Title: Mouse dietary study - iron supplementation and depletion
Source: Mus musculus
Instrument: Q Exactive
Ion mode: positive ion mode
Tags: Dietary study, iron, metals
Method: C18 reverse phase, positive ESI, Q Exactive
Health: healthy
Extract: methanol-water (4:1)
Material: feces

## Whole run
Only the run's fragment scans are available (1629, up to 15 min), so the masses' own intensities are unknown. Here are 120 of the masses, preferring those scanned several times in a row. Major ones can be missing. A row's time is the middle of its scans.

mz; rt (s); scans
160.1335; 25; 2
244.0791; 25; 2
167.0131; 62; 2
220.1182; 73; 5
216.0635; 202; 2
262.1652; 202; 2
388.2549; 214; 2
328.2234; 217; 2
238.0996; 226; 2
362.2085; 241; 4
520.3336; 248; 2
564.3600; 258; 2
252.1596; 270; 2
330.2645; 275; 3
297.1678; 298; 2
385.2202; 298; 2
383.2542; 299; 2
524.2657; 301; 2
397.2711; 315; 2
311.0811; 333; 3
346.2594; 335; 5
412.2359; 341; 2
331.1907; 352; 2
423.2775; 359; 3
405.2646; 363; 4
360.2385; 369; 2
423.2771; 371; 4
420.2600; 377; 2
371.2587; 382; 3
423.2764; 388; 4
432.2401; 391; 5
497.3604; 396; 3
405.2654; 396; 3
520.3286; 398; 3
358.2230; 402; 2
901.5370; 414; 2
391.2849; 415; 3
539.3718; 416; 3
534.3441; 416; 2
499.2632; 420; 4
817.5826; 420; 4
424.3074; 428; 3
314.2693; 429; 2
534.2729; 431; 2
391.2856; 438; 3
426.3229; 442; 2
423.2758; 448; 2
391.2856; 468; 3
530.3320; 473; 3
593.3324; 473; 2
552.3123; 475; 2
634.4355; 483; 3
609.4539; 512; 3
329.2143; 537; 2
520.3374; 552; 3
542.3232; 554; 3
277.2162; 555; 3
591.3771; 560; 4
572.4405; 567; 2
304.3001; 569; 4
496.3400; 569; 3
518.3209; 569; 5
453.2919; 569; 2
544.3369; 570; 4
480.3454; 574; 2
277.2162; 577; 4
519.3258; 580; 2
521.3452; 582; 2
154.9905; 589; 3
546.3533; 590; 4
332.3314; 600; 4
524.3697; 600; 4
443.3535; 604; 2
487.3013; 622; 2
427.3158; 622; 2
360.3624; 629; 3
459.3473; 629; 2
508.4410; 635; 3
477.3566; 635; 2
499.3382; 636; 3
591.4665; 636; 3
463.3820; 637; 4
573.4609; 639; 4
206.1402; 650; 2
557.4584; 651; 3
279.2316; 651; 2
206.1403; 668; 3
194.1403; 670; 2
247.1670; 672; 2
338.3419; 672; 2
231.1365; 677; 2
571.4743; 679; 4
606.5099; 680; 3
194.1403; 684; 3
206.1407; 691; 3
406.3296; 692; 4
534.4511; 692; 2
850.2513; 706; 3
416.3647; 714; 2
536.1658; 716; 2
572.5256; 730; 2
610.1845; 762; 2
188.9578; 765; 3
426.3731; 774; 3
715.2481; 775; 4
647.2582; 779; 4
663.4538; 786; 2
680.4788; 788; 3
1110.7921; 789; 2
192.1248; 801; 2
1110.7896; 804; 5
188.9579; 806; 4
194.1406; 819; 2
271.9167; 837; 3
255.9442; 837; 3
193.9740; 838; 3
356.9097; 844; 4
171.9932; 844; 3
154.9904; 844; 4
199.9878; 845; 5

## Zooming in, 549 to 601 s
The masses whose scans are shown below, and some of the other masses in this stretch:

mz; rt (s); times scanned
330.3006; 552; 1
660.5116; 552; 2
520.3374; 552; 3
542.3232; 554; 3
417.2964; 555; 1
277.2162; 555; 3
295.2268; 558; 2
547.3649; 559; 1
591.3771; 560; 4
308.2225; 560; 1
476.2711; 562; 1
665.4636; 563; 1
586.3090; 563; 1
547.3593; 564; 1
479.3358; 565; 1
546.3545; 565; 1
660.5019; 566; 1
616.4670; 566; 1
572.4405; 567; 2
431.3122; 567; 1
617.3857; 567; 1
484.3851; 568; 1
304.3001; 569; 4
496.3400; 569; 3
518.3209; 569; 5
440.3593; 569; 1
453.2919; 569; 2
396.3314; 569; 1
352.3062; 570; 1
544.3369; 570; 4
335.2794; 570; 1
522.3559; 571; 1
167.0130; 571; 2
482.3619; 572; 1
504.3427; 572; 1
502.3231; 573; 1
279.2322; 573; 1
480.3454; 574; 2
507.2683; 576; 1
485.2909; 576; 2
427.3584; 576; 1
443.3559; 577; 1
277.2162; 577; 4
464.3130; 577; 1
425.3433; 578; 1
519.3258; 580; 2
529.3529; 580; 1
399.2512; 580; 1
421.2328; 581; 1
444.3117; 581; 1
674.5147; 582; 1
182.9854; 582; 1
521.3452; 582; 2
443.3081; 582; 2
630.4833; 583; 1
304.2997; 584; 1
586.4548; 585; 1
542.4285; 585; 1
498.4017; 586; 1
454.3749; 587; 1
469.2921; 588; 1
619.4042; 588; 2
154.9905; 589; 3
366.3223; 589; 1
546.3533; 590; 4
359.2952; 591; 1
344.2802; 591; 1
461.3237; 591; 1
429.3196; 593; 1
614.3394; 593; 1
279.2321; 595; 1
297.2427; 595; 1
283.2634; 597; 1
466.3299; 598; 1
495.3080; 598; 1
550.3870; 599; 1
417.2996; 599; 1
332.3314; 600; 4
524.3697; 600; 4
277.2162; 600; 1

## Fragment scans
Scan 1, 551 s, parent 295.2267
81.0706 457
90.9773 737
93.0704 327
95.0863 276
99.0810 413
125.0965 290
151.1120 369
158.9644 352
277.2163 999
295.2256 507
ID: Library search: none. No formula scored well. Precursor loses H2O to 277.2163. Small ions: 125.0965 C8H13O+, 99.0810 C6H11O+, 95.0863 C7H11+, 93.0704 C7H9+, 81.0706 C6H9+.

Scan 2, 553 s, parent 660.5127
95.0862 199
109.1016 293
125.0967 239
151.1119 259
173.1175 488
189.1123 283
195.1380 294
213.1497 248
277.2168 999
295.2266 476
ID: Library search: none. Ranked ion formulas (unconfirmed): C40H71NO4P+, score 0.19. Small ions: 125.0967 C8H13O+, 109.1016 C8H13+, 95.0862 C7H11+.

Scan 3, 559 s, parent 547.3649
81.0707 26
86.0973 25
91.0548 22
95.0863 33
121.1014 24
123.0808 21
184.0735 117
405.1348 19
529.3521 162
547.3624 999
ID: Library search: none. No formula scored well. Small ions: 123.0808 C8H11O+, 121.1014 C9H13+, 95.0863 C7H11+, 91.0548 C7H7+, 86.0973 C5H12N+, 81.0707 C6H9+.

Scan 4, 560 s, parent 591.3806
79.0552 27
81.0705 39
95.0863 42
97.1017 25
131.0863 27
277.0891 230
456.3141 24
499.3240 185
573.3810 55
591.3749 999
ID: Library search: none. Ranked ion formulas (unconfirmed): C36H51N2O5+, score 0.37. Small ions: 131.0863 C10H11+, 97.1017 C7H13+, 95.0863 C7H11+, 81.0705 C6H9+, 79.0552 C6H7+.

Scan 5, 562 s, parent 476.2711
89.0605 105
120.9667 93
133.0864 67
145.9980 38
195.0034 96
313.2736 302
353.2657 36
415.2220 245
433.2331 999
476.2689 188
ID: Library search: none. No formula scored well. Small ions: 133.0864 C6H13O3+, 89.0605 C4H9O2+.

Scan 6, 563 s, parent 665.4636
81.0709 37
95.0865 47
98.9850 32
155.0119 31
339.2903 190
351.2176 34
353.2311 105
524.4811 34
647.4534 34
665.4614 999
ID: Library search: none. No formula scored well. Precursor loses H2O to 647.4534. Small ions: 95.0865 C7H11+, 81.0709 C6H9+.

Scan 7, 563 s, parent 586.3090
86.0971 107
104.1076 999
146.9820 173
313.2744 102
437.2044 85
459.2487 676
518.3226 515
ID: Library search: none. No formula scored well. Small ions: 104.1076 C5H14NO+, 86.0971 C5H12N+. Possible markers: 104.1076 (choline).

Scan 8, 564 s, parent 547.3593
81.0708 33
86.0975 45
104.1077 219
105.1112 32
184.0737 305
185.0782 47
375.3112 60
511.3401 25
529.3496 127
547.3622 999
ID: Tentatively the lipid LPC 20:3 (C28H52NO7P, [M+H]+). What was isolated is the M+1 isotope of that ion. Confidence 0.67.

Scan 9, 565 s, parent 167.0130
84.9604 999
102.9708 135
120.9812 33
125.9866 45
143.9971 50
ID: Reads as inorganic or metal-containing ion. Confidence 0.80.

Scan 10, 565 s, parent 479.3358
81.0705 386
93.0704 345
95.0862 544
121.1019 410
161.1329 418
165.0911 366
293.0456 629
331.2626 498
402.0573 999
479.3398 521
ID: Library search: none. No formula scored well. Small ions: 161.1329 C12H17+, 121.1019 C9H13+, 95.0862 C7H11+, 93.0704 C7H9+, 81.0705 C6H9+.

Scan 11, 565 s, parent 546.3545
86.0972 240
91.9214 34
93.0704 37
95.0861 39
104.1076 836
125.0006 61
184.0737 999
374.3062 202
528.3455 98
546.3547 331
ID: Tentatively the lipid LPC 20:3 (C28H52NO7P, [M+H]+). Confidence 0.69.
Peak formulas, by exact mass:
546.3547 C28H53NO7P+ precursor
528.3455 C28H51NO6P+ (H2O lost)
374.3062 C24H40NO2+
184.0737 C5H15NO4P+
125.0006 C2H6O4P+
104.1076 C5H14NO+
86.0972 C5H12N+

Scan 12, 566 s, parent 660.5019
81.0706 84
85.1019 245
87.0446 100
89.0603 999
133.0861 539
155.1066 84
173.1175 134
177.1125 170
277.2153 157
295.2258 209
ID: Tentative composition C36H70NO9+. This spectrum alone may not be enough to confirm it. Confidence 0.63.
Peak formulas, by exact mass:
173.1175 C9H17O3+
155.1066 C9H15O2+
87.0446 C4H7O2+
85.1019 C6H13+
81.0706 C6H9+

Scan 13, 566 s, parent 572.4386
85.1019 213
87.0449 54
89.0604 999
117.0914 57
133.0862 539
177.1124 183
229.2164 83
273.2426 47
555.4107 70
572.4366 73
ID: Tentatively CCCCCCCCCCOCCOCCOCCOCCOCCOCCOCCOCCOCCO or a related isomer (C28H58O10, [M+NH4]+). Confidence 0.52.
Peak formulas, by exact mass:
572.4366 C28H62NO10+ precursor
555.4107 C28H59O10+ (NH3 lost)
273.2426 C16H33O3+
229.2164 C14H29O2+
177.1124 C8H17O4+
133.0862 C6H13O3+
117.0914 C6H13O2+
89.0604 C4H9O2+
87.0449 C4H7O2+
85.1019 C6H13+

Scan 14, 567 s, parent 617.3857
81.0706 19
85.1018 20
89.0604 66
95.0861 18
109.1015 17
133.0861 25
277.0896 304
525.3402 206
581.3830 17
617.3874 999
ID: Tentative composition C30H58NaO11+. Confidence 0.58.
Peak formulas, by exact mass:
617.3874 C30H58NaO11+ precursor
525.3402 C27H50NaO8+ (C3H8O3 lost)
277.0896 C9H18NaO8+
133.0861 C6H13O3+
109.1015 C8H13+
95.0861 C7H11+
89.0604 C4H9O2+
85.1018 C6H13+
81.0706 C6H9+

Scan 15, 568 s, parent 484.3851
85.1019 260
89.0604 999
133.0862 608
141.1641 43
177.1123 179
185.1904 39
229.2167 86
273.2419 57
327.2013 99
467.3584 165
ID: Tentatively CCCCCCCCCCOCCOCCOCCOCCOCCOCCOCCO or a related isomer (C24H50O8, [M+NH4]+). Confidence 0.66.
Peak formulas, by exact mass:
467.3584 C24H51O8+ (NH3 lost)
327.2013 C14H31O8+
229.2167 C14H29O2+
177.1123 C8H17O4+
141.1641 C10H21+
133.0862 C6H13O3+
89.0604 C4H9O2+
85.1019 C6H13+

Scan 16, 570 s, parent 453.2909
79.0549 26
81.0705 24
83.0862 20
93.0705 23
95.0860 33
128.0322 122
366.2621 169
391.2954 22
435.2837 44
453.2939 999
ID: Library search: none. No formula scored well. Small ions: 95.0860 C7H11+, 93.0705 C7H9+, 83.0862 C6H11+, 81.0705 C6H9+, 79.0549 C6H7+.

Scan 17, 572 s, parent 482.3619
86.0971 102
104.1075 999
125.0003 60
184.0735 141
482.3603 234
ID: Probably LPC O-16:0, C24H52NO6P, as [M+H]+. Confidence 0.84.
Peak formulas, by exact mass:
482.3603 C24H53NO6P+ precursor
184.0735 C5H15NO4P+
125.0003 C2H6O4P+
104.1075 C5H14NO+
86.0971 C5H12N+

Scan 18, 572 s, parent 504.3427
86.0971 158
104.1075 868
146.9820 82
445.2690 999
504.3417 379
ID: Elutes with scan 17, and the two masses fit one molecule, C24H52NO6P, as [M+H]+ there and [M+Na]+ here. Tentatively the lipid LPC O-16:0 (C24H52NO6P, [M+Na]+). Confidence 0.64.
Peak formulas, by exact mass:
504.3417 C24H52NNaO6P+ precursor
445.2690 C21H43NaO6P+ (C3H9N lost)
146.9820 C2H5NaO4P+
104.1075 C5H14NO+
86.0971 C5H12N+

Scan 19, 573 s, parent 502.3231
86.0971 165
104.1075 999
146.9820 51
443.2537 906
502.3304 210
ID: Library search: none. No formula scored well. Small ions: 104.1075 C5H14NO+, 86.0971 C5H12N+. Possible markers: 104.1075 (choline), 86.0971 (leucine or isoleucine immonium).

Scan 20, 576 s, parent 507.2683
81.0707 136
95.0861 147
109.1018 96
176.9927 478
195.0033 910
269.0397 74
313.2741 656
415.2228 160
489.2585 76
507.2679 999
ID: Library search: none. Ranked ion formulas (unconfirmed): C22H45NaO9P+, score 0.40. Small ions: 109.1018 C8H13+, 95.0861 C7H11+, 81.0707 C6H9+.

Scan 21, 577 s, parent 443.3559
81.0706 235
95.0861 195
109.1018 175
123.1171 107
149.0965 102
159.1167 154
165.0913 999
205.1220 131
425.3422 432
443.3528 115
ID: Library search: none. No formula scored well. Small ions: 159.1167 C12H15+, 149.0965 C10H13O+, 123.1171 C9H15+, 109.1018 C8H13+, 95.0861 C7H11+, 81.0706 C6H9+.

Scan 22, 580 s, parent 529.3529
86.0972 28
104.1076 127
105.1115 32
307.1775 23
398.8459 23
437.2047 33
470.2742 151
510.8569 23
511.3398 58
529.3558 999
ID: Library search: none. No formula scored well. Small ions: 104.1076 C5H14NO+, 86.0972 C5H12N+. Possible markers: 104.1076 (choline), 86.0972 (leucine or isoleucine immonium).

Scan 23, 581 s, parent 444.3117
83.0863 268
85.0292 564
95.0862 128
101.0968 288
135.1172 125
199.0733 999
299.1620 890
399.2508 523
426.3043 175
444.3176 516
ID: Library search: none. No formula scored well. Small ions: 135.1172 C10H15+, 101.0968 C6H13O+, 95.0862 C7H11+, 85.0292 C4H5O2+, 83.0863 C6H11+.

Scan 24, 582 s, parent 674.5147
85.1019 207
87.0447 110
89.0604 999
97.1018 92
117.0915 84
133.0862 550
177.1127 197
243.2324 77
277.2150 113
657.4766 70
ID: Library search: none. No formula scored well. Small ions: 133.0862 C6H13O3+, 117.0915 C6H13O2+, 97.1018 C7H13+, 89.0604 C4H9O2+, 87.0447 C4H7O2+, 85.1019 C6H13+. Possible markers: 133.0862 (polyethylene glycol unit), 89.0604 (polyethylene glycol unit).

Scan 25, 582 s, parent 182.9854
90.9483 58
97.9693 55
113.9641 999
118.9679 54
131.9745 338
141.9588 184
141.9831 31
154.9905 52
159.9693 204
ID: Reads as inorganic or metal-containing ion. Confidence 0.80.

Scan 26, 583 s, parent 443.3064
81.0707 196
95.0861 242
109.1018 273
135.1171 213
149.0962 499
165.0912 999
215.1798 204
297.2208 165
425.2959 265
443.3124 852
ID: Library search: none. No formula scored well. Precursor loses H2O to 425.2959. Small ions: 135.1171 C10H15+, 109.1018 C8H13+, 95.0861 C7H11+, 81.0707 C6H9+.

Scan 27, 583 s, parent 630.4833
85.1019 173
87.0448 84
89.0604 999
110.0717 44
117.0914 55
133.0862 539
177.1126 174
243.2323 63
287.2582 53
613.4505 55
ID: Tentatively CCCCCCCCCCCOCCOCCOCCOCCOCCOCCOCCOCCOCCOCCO or a related isomer (C31H64O11, [M+NH4]+). Confidence 0.58. Likely class: Organooxygen compounds.
Peak formulas, by exact mass:
287.2582 C17H35O3+
243.2323 C15H31O2+
177.1126 C8H17O4+
133.0862 C6H13O3+
117.0914 C6H13O2+
89.0604 C4H9O2+
87.0448 C4H7O2+
85.1019 C6H13+

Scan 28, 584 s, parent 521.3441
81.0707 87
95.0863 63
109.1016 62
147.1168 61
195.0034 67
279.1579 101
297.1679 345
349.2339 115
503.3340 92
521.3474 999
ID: Tentative composition C28H50NaO7+. This scan alone may not settle the call. Confidence 0.68.
Peak formulas, by exact mass:
521.3474 C28H50NaO7+ precursor
503.3340 C28H48NaO6+ (H2O lost)
297.1679 C14H26NaO5+
279.1579 C14H24NaO4+
147.1168 C11H15+
109.1016 C8H13+
95.0863 C7H11+
81.0707 C6H9+

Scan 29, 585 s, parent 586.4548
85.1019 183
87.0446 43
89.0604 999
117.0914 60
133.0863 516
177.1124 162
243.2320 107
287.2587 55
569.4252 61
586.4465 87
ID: Tentatively CCCCCCCCCCCOCCOCCOCCOCCOCCOCCOCCOCCOCCO or a related isomer (C29H60O10, [M+NH4]+). Confidence 0.59. Likely class: Organooxygen compounds.
Peak formulas, by exact mass:
287.2587 C17H35O3+
243.2320 C15H31O2+
177.1124 C8H17O4+
133.0863 C6H13O3+
117.0914 C6H13O2+
89.0604 C4H9O2+
87.0446 C4H7O2+
85.1019 C6H13+

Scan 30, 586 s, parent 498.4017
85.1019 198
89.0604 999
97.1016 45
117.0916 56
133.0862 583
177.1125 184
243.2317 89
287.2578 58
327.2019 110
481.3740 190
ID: Tentatively CCCCCCCCCCCOCCOCCOCCOCCOCCOCCOCCO or a related isomer (C25H52O8, [M+NH4]+). Confidence 0.55.
Peak formulas, by exact mass:
481.3740 C25H53O8+ (NH3 lost)
327.2019 C14H31O8+
243.2317 C15H31O2+
177.1125 C8H17O4+
133.0862 C6H13O3+
117.0916 C6H13O2+
97.1016 C7H13+
89.0604 C4H9O2+
85.1019 C6H13+

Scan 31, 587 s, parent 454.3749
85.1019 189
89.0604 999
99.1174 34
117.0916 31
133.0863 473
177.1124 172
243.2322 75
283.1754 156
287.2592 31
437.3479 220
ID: Tentatively CCCCCCCCCCCOCCOCCOCCOCCOCCOCCO or a related isomer (C23H48O7, [M+NH4]+). Confidence 0.66.
Peak formulas, by exact mass:
437.3479 C23H49O7+ (NH3 lost)
283.1754 C12H27O7+
243.2322 C15H31O2+
177.1124 C8H17O4+
133.0863 C6H13O3+
89.0604 C4H9O2+
85.1019 C6H13+

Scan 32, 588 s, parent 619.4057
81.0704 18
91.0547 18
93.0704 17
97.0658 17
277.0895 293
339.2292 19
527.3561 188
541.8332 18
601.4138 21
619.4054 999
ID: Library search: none. No formula scored well. Small ions: 97.0658 C6H9O+, 93.0704 C7H9+, 91.0547 C7H7+, 81.0704 C6H9+.

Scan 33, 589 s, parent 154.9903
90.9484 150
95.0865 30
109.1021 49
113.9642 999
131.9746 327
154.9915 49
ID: Reads as inorganic or metal-containing ion. Confidence 0.80.

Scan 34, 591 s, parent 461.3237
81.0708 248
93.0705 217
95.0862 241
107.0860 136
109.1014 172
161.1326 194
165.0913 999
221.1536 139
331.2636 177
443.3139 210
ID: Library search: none. Ranked ion formulas (unconfirmed): C23H45N2O7+, score 0.52. Top candidate: [M+H]+ of C23H44N2O7. Under C23H45N2O7+: assigned product ions: 443.3139 C23H43N2O6+, 331.2636 C22H35O2+, 221.1536 C14H21O2+, 165.0913 C10H13O2+, 161.1326 C12H17+, 109.1014 C8H13+, 107.0860 C8H11+, 95.0862 C7H11+, 93.0705 C7H9+, 81.0708 C6H9+. Precursor loses H2O to 443.3139.

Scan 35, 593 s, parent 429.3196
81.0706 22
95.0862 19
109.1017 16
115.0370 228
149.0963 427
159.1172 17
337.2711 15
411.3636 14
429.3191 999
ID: Likely formula C22H46O6 ([M+Na]+, ion C22H46NaO6+). Confidence 0.73.
Peak formulas, by exact mass:
429.3191 C22H46NaO6+ precursor
149.0963 C10H13O+
115.0370 C3H8NaO3+
95.0862 C7H11+
81.0706 C6H9+

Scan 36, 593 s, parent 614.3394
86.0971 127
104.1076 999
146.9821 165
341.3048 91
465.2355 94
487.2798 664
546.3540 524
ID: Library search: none. No formula scored well. Small ions: 104.1076 C5H14NO+, 86.0971 C5H12N+. Possible markers: 104.1076 (choline).

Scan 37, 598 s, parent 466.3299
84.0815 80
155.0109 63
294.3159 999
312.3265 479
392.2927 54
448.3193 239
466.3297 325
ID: Likely formula C23H48NO6P ([M+H]+, ion C23H49NO6P+). Confidence 0.97.
Peak formulas, by exact mass:
466.3297 C23H49NO6P+ precursor
448.3193 C23H47NO5P+ (H2O lost)
392.2927 C20H43NO4P+ (C3H6O2 lost)
312.3265 C20H42NO+
294.3159 C20H40N+
155.0109 C3H8O5P+
84.0815 C5H10N+

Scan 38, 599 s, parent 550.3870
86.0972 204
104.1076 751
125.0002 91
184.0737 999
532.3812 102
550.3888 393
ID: LPC 20:1, C28H56NO7P, [M+H]+; lysophosphatidylcholine by its class-specific fragments.
Peak formulas, by exact mass:
550.3888 C28H57NO7P+ precursor
184.0737 C5H15NO4P+
125.0002 C2H6O4P+
104.1076 C5H14NO+
86.0972 C5H12N+

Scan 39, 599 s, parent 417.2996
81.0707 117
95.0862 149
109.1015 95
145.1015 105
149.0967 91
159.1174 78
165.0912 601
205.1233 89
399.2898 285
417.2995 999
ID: Ion formula C26H41O4+; adduct and structure open. Confidence 1.00. Likely class: Prenol lipids.
Peak formulas, by exact mass:
417.2995 C26H41O4+ precursor
399.2898 C26H39O3+ (H2O lost)
205.1233 C13H17O2+
165.0912 C10H13O2+
159.1174 C12H15+
149.0967 C10H13O+
145.1015 C11H13+
109.1015 C8H13+
95.0862 C7H11+
81.0707 C6H9+

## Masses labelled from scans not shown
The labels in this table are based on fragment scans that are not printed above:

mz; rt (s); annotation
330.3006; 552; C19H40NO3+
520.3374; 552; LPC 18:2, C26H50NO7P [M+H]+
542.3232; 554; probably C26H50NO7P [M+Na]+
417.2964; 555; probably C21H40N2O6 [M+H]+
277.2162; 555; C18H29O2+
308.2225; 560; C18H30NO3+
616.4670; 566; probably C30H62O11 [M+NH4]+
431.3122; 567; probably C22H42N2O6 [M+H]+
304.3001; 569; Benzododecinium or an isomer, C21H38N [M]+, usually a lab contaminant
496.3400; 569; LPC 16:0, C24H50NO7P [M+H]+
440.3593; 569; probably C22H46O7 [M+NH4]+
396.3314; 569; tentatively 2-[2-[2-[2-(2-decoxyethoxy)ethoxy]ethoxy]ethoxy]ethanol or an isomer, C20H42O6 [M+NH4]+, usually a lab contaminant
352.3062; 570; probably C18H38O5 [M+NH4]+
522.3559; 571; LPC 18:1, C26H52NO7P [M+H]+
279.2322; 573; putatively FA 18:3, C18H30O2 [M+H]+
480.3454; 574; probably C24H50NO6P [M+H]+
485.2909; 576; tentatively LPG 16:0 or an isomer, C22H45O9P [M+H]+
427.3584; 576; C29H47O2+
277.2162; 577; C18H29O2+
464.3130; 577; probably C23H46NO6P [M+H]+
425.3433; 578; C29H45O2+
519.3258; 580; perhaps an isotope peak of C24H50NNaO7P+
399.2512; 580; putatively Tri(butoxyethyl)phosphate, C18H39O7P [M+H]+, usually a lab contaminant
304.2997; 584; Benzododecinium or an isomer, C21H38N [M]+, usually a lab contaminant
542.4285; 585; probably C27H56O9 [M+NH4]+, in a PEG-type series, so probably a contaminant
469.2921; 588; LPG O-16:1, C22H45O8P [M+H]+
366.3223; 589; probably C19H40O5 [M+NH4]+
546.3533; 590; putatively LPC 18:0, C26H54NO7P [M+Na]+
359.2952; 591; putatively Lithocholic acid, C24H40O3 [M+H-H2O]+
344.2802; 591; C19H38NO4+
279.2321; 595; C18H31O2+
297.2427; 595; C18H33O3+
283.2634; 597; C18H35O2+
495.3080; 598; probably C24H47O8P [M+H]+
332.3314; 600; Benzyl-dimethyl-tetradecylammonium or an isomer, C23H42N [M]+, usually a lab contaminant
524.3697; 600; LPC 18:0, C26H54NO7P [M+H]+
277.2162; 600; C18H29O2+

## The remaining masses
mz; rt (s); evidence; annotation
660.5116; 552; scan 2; unknown
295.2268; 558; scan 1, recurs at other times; unknown (perhaps background, or a peak's tail)
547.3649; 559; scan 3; unknown
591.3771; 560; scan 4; unknown
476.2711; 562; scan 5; unknown
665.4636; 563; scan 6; unknown
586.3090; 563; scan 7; unknown
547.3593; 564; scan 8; perhaps an isotope peak of C28H53NO7P+
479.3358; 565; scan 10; unknown
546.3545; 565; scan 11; tentatively LPC 20:3, C28H52NO7P [M+H]+
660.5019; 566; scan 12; tentatively C36H70NO9+
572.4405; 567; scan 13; tentatively CCCCCCCCCCOCCOCCOCCOCCOCCOCCOCCOCCOCCO or an isomer, C28H58O10 [M+NH4]+, usually a lab contaminant
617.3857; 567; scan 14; tentatively C30H58NaO11+
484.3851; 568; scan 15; tentatively CCCCCCCCCCOCCOCCOCCOCCOCCOCCOCCO or an isomer, C24H50O8 [M+NH4]+, usually a lab contaminant
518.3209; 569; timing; probably [M+Na]+ of the molecule that gives 496.3400 (LPC 16:0)
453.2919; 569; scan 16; unknown
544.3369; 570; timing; probably [M+Na]+ of the molecule that gives 522.3559 (LPC 18:1)
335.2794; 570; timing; probably [M+H]+ of the molecule that gives 352.3062 (C18H38O5)
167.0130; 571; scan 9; probably an inorganic or metal-containing ion
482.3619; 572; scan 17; likely LPC O-16:0, C24H52NO6P [M+H]+
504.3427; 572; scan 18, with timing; probably [M+Na]+ of the molecule that gives 482.3619 (likely LPC O-16:0)
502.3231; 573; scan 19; unknown
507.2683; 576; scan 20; unknown
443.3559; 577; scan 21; unknown
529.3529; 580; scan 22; unknown
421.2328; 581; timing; probably [M+Na]+ of the molecule that gives 399.2512 (putatively Tri(butoxyethyl)phosphate), usually a lab contaminant
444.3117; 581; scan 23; unknown
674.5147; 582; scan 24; unknown
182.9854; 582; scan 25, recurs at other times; probably an inorganic or metal-containing ion (perhaps background, or a peak's tail)
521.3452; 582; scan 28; tentatively C28H50NaO7+
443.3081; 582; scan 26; unknown
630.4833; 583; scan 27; tentatively CCCCCCCCCCCOCCOCCOCCOCCOCCOCCOCCOCCOCCOCCO or an isomer, C31H64O11 [M+NH4]+, usually a lab contaminant
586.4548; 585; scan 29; tentatively CCCCCCCCCCCOCCOCCOCCOCCOCCOCCOCCOCCOCCO or an isomer, C29H60O10 [M+NH4]+, usually a lab contaminant
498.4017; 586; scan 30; tentatively CCCCCCCCCCCOCCOCCOCCOCCOCCOCCOCCO or an isomer, C25H52O8 [M+NH4]+, usually a lab contaminant
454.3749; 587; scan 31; tentatively CCCCCCCCCCCOCCOCCOCCOCCOCCOCCO or an isomer, C23H48O7 [M+NH4]+, usually a lab contaminant
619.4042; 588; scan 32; unknown
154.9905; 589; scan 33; probably an inorganic or metal-containing ion
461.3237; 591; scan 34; unknown
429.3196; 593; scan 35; probably C22H46O6 [M+Na]+
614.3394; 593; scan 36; unknown
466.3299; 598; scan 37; probably C23H48NO6P [M+H]+
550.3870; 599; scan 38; LPC 20:1, C28H56NO7P [M+H]+
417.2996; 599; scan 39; C26H41O4+

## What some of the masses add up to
- At 569 s, 2 masses probably come from one molecule, LPC 16:0 (C24H50NO7P): 496.3400 [M+H]+ and 518.3209 [M+Na]+.
- At 570 s, 2 masses probably come from one molecule, C18H38O5: 352.3062 [M+NH4]+ and 335.2794 [M+H]+.
- At 571 s, 2 masses probably come from one molecule, LPC 18:1 (C26H52NO7P): 522.3559 [M+H]+ and 544.3369 [M+Na]+.
- At 572 s, 2 masses probably come from one molecule, likely LPC O-16:0 (C24H52NO6P): 482.3619 [M+H]+ and 504.3427 [M+Na]+.
- At 580 s, 2 masses probably come from one molecule, putatively Tri(butoxyethyl)phosphate (C18H39O7P), usually a lab contaminant: 399.2512 [M+H]+ and 421.2328 [M+Na]+.